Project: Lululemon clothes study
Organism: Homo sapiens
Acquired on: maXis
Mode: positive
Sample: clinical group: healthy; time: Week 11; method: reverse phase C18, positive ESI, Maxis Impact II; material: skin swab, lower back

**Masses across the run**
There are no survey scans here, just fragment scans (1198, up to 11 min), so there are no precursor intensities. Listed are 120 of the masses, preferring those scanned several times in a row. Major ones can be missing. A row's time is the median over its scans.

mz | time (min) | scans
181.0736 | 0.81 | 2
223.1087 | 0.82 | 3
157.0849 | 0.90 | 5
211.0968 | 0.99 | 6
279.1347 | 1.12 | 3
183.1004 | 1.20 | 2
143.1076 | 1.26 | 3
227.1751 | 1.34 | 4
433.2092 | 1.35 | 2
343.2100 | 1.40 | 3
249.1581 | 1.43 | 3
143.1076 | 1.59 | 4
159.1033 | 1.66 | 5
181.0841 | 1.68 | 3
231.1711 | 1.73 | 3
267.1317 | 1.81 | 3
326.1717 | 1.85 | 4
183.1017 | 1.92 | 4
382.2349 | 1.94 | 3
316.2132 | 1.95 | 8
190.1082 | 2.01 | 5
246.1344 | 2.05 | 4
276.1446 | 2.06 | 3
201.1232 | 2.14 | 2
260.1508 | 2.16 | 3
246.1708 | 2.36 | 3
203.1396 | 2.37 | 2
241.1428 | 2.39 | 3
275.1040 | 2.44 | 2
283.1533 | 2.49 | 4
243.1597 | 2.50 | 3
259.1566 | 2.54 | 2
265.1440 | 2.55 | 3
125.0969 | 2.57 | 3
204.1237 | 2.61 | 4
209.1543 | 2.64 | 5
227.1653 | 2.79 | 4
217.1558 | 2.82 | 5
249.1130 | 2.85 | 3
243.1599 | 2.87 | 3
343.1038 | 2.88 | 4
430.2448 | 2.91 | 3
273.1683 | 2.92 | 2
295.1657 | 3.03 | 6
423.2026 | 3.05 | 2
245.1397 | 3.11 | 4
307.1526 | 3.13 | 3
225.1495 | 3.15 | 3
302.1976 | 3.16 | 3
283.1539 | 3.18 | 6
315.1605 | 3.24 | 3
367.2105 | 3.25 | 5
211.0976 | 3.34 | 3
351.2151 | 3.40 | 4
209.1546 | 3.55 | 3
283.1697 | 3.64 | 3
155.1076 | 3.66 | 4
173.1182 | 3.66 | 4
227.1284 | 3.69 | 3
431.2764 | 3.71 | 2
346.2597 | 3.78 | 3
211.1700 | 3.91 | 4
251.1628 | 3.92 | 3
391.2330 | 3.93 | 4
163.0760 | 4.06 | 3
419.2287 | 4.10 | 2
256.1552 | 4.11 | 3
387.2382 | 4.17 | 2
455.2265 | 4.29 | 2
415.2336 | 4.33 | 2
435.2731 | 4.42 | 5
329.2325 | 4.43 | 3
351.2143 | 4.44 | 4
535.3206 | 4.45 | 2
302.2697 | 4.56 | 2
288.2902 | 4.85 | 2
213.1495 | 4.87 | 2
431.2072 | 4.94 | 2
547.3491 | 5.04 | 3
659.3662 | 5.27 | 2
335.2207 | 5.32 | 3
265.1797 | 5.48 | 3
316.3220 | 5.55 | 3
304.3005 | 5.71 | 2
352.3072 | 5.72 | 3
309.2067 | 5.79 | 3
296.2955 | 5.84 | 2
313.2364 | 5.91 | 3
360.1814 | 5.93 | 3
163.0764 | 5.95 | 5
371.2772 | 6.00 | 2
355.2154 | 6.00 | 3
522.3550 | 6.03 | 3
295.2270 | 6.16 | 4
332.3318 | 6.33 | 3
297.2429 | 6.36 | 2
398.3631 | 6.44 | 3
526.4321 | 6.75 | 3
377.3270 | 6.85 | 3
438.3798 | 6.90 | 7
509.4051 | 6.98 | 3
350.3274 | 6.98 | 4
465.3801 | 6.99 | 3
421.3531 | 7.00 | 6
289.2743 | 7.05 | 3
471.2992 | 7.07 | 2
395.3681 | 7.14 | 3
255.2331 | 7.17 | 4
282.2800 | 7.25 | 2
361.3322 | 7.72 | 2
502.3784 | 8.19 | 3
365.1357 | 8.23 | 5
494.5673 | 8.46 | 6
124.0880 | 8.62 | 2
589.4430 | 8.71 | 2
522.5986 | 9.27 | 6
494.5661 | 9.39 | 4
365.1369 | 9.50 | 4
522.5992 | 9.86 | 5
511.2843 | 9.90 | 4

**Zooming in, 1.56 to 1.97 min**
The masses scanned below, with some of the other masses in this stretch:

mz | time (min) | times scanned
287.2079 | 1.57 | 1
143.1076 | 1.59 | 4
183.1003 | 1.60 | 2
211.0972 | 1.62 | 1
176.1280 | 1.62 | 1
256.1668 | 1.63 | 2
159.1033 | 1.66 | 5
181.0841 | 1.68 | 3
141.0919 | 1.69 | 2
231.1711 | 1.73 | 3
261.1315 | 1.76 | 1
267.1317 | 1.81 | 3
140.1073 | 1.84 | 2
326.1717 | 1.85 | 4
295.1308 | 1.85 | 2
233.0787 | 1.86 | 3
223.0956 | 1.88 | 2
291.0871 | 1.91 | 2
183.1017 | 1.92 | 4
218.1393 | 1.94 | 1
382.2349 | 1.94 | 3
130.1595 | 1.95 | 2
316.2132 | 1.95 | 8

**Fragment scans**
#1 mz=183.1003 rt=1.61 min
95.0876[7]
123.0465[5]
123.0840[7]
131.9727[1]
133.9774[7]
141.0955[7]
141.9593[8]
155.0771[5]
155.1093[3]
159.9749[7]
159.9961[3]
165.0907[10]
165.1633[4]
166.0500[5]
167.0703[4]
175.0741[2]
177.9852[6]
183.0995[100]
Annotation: Composition C10H15O3+; not identified further. A better scan would help confirm this.

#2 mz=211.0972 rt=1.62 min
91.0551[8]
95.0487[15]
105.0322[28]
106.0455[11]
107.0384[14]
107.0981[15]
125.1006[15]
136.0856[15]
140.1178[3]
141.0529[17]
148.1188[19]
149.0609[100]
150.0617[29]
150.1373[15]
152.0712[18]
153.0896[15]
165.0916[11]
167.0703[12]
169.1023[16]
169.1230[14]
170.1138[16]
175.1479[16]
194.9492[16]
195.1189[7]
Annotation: Best ion formula, uncertain: C11H15O4+.

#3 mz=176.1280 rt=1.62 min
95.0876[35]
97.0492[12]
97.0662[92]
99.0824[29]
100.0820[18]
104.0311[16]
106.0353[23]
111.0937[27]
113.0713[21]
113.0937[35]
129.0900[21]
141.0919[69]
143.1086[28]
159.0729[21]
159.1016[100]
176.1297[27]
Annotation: Composition C8H18NO3+; not identified further.
Annotated peaks: 176.1297 C8H18NO3+ (precursor) | 159.1016 C8H15O3+ (loss of NH3) | 141.0919 C8H13O2+ (loss of H2O + NH3) | 129.0900 C7H13O2+ (loss of CH5NO) | 97.0662 C6H9O+

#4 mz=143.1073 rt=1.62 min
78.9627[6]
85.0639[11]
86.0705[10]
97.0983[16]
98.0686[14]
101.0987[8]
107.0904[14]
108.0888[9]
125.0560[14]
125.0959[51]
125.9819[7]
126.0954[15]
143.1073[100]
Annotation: Composition C8H15O2+; not identified further. A better scan would help confirm this.

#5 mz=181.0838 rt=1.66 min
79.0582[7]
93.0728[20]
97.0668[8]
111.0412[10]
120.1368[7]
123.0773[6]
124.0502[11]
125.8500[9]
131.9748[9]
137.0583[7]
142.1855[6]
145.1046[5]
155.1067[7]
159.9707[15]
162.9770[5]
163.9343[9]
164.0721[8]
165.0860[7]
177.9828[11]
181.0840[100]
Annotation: Composition C8H14NaO3+; not identified further. Another ion of the same compound would help confirm this.

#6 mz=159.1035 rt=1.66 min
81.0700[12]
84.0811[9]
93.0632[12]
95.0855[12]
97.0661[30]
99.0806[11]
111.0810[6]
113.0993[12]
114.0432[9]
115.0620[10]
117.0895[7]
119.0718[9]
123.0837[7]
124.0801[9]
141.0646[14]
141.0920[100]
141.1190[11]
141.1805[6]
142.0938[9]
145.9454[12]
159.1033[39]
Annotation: Precursor loses H2O to 141.0920, CH2O2 to 113.0993. By mass alone: 84.0811 C5H10N+.

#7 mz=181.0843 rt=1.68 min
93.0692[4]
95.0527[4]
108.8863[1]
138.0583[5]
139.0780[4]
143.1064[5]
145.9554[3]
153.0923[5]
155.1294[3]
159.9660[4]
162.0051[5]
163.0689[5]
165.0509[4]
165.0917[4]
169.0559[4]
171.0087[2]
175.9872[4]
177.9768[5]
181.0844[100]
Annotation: Best ion formula, uncertain: C8H14NaO3+. Another ion of the same compound would help confirm this.

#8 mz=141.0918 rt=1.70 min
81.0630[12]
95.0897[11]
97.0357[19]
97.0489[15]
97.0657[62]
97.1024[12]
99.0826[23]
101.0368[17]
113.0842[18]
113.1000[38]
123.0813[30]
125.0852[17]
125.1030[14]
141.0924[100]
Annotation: Best ion formula, uncertain: C8H13O2+.

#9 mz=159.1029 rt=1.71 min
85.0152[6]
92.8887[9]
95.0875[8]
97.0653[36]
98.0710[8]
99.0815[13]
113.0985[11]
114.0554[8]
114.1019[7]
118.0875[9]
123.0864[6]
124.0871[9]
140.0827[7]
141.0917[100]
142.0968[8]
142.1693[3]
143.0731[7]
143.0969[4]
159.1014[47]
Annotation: C8H15O3+; most likely C8H14O3 as [M+H]+. No structure assigned. A better scan would help confirm this.
Candidates for C8H14O3 [M+H]+, with the chance of each: 6-(hydroxymethyl)-5,5-dimethyloxan-2-one, CC1(C)CCC(=O)OC1CO, p=0.12 | 5-Oxooctanoic acid, CCCC(=O)CCCC(=O)O, p=0.03 | 2-n-Propyl-4-oxopentanoic acid, CCCC(CC(C)=O)C(=O)O, p=0.03 | not listed, p=0.82
Annotated peaks: 159.1014 C8H15O3+ (precursor) | 141.0917 C8H13O2+ (loss of H2O) | 99.0815 C6H11O+ (loss of C2H4O2) | 97.0653 C6H9O+ (loss of C2H6O2)

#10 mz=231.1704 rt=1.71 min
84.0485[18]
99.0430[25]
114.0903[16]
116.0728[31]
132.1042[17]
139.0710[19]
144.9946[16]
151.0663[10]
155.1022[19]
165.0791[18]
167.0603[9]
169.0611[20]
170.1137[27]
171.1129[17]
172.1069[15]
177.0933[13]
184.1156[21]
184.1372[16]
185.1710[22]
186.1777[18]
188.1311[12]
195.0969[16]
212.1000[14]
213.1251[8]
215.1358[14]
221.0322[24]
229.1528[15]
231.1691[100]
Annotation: Best ion formula, uncertain: C11H23N2O3+. A better scan would help confirm this. Much of the strong signal is not assigned to this ion.

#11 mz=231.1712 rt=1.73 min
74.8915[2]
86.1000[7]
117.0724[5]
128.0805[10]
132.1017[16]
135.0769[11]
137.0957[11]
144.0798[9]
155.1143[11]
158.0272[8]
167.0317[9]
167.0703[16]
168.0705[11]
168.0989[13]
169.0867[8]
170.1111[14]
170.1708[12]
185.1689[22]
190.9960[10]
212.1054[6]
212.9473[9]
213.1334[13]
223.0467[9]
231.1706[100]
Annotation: Best ion formula, uncertain: C11H23N2O3+. A better scan would help confirm this.

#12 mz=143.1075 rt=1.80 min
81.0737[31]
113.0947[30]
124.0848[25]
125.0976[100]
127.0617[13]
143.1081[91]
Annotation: C8H15O2+; most likely C8H14O2 as [M+H]+. No structure assigned.
Candidates for C8H14O2 [M+H]+, with the chance of each: CCCC1CCCC(=O)O1, p=0.25 | 6-ethyl-5-methylideneoxan-2-ol, C=C1CCC(O)OC1CC, p=0.09 | 1-(2-methyloxolan-2-yl)propan-1-one, CCC(=O)C1(C)CCCO1, p=0.04 | not listed, p=0.62
Annotated peaks: 143.1081 C8H15O2+ (precursor) | 125.0976 C8H13O+ (loss of H2O) | 113.0947 C7H13O+ (loss of CH2O)

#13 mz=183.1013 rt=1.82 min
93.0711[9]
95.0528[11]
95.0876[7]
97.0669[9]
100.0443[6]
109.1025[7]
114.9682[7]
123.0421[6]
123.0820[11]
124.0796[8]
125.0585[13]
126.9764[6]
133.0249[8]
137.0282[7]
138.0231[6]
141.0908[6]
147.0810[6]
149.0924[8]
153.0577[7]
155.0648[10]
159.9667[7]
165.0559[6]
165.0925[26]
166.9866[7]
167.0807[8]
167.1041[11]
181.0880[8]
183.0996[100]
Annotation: Composition C10H15O3+; not identified further.

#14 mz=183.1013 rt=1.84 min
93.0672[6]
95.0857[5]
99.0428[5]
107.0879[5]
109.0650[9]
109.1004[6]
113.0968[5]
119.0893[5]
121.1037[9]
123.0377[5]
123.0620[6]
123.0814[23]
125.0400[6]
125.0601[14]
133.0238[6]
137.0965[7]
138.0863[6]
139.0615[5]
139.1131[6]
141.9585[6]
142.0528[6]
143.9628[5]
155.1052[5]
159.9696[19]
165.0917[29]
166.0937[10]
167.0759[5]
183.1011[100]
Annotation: Composition C10H15O3+; not identified further.

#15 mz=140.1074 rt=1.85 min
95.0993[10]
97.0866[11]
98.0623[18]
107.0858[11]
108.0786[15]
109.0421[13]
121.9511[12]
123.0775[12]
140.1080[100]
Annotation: Composition C8H14NO+; not identified further. A better scan would help confirm this.

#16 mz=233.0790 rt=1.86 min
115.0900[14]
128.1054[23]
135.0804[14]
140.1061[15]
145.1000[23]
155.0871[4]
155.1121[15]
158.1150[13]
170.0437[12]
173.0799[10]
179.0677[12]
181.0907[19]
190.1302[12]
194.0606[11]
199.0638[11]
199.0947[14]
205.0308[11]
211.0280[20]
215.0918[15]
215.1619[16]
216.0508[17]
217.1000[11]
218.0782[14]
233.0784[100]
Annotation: Best ion formula, uncertain: C11H14NaO4+. Another ion of the same compound would help confirm this. Much of the strong signal is not assigned to this ion.

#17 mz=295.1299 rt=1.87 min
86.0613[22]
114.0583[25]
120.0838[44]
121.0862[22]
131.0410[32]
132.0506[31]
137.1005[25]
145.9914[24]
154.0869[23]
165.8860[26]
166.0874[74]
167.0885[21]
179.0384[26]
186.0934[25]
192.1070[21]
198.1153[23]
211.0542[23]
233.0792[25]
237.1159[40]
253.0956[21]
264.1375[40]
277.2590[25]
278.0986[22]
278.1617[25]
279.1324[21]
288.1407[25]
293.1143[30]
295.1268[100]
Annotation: Tentatively Glutamylphenylalanine, NC(CCC(=O)NC(Cc1ccccc1)C(=O)O)C(=O)O (C14H18N2O5, [M+H]+). Much of the strong signal is not assigned to this ion.

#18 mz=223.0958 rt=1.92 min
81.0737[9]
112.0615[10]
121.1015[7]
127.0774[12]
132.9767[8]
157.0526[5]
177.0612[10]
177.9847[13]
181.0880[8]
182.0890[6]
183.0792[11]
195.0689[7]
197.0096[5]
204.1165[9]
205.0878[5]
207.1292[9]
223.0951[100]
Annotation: Best ion formula, uncertain: C10H16NaO4+. A better scan would help confirm this.

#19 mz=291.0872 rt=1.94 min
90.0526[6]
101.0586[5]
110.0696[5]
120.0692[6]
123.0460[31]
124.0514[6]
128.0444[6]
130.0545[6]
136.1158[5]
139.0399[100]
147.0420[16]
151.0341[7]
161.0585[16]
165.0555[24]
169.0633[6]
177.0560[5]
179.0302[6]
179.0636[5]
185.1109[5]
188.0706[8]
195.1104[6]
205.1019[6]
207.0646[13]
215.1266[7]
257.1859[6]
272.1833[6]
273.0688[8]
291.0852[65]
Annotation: C15H15O6+; most likely C15H14O6 as [M+H]+. No structure assigned. Likely class: Flavonoids.
Candidates for C15H14O6 [M+H]+, with the chance of each: epicatechin, Oc1cc(O)c2c(c1)OC(c1ccc(O)c(O)c1)C(O)C2, p=0.32 | 3`,4,4`,5,7-Pentahydroxyflavan, Oc1cc(O)c2c(c1)OC(c1ccc(O)c(O)c1)CC2O, p=0.06 | not listed, p=0.62
Annotated peaks: 291.0852 C15H15O6+ (precursor) | 207.0646 C11H11O4+ (loss of C4H4O2) | 177.0560 C10H9O3+ | 169.0633 C12H9O+ | 165.0555 C9H9O3+ | 161.0585 C10H9O2+ | 139.0399 C7H7O3+ | 123.0460 C7H7O2+ | 101.0586 C5H9O2+

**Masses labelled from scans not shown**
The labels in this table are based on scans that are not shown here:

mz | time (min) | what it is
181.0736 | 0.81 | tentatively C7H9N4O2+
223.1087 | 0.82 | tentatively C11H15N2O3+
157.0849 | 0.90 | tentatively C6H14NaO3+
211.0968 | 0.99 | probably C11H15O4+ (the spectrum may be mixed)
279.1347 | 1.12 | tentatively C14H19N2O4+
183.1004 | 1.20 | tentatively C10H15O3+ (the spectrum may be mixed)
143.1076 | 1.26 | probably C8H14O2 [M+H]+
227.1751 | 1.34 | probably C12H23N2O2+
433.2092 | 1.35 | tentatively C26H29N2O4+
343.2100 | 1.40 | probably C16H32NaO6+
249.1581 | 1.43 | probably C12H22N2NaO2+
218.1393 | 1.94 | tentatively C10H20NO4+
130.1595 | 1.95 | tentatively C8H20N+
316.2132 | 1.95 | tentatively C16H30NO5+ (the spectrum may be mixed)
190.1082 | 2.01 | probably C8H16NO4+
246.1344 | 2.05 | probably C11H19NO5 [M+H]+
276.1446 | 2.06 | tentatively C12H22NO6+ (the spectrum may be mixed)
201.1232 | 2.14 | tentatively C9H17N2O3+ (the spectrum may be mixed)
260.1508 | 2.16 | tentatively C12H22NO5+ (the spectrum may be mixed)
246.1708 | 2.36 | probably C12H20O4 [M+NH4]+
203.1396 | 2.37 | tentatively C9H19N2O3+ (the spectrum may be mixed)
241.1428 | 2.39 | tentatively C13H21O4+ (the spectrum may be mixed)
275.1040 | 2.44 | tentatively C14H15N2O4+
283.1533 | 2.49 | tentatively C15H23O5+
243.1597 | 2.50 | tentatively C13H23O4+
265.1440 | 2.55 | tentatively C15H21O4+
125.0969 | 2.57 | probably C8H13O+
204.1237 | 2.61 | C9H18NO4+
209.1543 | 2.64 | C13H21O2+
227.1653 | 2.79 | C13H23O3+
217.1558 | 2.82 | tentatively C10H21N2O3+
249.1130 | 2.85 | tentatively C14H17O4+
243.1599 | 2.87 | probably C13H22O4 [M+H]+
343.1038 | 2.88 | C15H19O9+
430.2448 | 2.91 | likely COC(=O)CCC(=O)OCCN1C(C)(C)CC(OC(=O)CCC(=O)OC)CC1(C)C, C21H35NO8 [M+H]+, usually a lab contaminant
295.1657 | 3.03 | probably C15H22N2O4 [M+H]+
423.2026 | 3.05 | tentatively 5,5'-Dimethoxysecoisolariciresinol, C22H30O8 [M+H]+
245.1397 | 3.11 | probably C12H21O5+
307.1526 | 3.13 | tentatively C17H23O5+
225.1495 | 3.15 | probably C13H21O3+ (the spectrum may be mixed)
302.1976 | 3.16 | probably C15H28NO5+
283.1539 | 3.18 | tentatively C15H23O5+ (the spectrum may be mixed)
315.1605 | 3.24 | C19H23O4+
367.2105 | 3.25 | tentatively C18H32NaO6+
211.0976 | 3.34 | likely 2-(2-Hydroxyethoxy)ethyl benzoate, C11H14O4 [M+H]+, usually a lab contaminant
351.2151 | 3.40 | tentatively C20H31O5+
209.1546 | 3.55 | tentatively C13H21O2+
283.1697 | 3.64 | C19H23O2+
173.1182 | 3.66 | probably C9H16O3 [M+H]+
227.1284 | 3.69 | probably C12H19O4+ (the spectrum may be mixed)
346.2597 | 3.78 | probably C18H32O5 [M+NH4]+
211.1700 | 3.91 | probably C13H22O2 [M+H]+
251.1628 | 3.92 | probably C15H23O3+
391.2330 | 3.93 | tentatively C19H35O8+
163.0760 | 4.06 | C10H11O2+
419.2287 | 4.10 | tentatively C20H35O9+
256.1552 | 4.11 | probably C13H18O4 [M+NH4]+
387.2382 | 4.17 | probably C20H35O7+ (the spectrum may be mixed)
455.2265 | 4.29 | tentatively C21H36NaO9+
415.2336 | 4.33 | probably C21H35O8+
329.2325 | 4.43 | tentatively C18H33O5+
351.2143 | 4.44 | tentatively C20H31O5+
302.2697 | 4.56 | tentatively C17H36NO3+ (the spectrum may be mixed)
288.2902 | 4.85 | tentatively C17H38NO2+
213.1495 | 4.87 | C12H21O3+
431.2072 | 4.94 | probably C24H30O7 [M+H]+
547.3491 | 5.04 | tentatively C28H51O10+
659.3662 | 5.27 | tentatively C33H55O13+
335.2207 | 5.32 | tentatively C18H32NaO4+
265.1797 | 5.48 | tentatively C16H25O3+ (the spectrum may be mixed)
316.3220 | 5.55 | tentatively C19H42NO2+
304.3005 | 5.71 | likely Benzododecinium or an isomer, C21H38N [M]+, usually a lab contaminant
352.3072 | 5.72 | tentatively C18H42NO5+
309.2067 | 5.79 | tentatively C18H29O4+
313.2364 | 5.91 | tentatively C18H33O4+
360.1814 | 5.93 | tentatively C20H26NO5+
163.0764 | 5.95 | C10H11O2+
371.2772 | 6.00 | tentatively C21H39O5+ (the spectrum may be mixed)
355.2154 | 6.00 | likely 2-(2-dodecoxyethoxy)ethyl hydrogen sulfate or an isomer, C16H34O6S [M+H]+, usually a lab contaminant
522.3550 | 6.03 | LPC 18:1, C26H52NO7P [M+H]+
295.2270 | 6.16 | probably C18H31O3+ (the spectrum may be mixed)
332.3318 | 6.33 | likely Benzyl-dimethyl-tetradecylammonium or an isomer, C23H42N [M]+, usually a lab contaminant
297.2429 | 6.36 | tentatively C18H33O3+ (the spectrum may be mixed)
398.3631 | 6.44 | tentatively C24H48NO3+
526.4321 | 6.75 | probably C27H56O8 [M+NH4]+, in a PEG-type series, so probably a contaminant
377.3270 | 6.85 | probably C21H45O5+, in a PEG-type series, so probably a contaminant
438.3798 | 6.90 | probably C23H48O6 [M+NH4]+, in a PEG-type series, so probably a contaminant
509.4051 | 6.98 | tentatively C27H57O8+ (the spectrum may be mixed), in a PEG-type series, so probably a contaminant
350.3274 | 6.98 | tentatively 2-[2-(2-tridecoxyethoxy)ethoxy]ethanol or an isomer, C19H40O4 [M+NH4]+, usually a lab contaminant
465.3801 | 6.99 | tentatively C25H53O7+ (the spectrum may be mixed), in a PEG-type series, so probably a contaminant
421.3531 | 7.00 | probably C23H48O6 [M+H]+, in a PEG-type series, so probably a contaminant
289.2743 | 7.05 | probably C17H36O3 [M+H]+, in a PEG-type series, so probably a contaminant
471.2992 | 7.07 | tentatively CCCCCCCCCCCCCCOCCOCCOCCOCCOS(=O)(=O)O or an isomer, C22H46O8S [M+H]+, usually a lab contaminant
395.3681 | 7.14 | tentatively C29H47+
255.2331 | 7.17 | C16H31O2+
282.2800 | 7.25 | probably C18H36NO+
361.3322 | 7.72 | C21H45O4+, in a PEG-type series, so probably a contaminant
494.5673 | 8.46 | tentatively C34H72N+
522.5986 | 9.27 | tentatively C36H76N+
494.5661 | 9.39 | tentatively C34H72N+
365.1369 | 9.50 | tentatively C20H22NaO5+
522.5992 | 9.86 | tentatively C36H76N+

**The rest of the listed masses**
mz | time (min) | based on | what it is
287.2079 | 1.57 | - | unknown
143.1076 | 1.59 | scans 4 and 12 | probably C8H14O2 [M+H]+
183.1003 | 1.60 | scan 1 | probably C10H15O3+
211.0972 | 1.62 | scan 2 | tentatively C11H15O4+
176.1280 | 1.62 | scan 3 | C8H18NO3+
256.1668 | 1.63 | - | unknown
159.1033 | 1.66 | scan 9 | probably C8H14O3 [M+H]+
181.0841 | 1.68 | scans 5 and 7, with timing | probably [M+Na]+ of the molecule that gives 159.1033 (C8H14O3)
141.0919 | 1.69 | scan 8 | tentatively C8H13O2+
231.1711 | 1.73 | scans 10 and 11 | tentatively C11H23N2O3+ (the spectrum may be mixed)
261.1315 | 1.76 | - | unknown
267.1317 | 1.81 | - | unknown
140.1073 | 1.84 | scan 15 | probably C8H14NO+
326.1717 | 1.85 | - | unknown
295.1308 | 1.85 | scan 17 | tentatively Glutamylphenylalanine, C14H18N2O5 [M+H]+ (the spectrum may be mixed)
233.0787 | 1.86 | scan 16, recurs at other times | tentatively C11H14NaO4+ (the spectrum may be mixed) (perhaps background, or a peak's tail)
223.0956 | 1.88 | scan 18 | tentatively C10H16NaO4+
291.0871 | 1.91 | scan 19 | probably C15H14O6 [M+H]+
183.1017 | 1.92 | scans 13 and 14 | probably C10H15O3+
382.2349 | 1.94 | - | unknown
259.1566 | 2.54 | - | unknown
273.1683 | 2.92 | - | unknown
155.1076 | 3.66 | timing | probably [M+H-H2O]+ of the molecule that gives 173.1182 (C9H16O3)
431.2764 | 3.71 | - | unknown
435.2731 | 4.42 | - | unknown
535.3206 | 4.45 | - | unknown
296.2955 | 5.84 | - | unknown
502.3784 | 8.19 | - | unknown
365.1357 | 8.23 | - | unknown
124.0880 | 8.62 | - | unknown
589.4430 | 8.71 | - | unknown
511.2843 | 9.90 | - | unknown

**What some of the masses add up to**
- At 1.66 min, 2 masses probably come from one molecule, C8H14O3: 159.1033 [M+H]+ and 181.0841 [M+Na]+.
- At 3.66 min, 2 masses probably come from one molecule, C9H16O3: 173.1182 [M+H]+ and 155.1076 [M+H-H2O]+.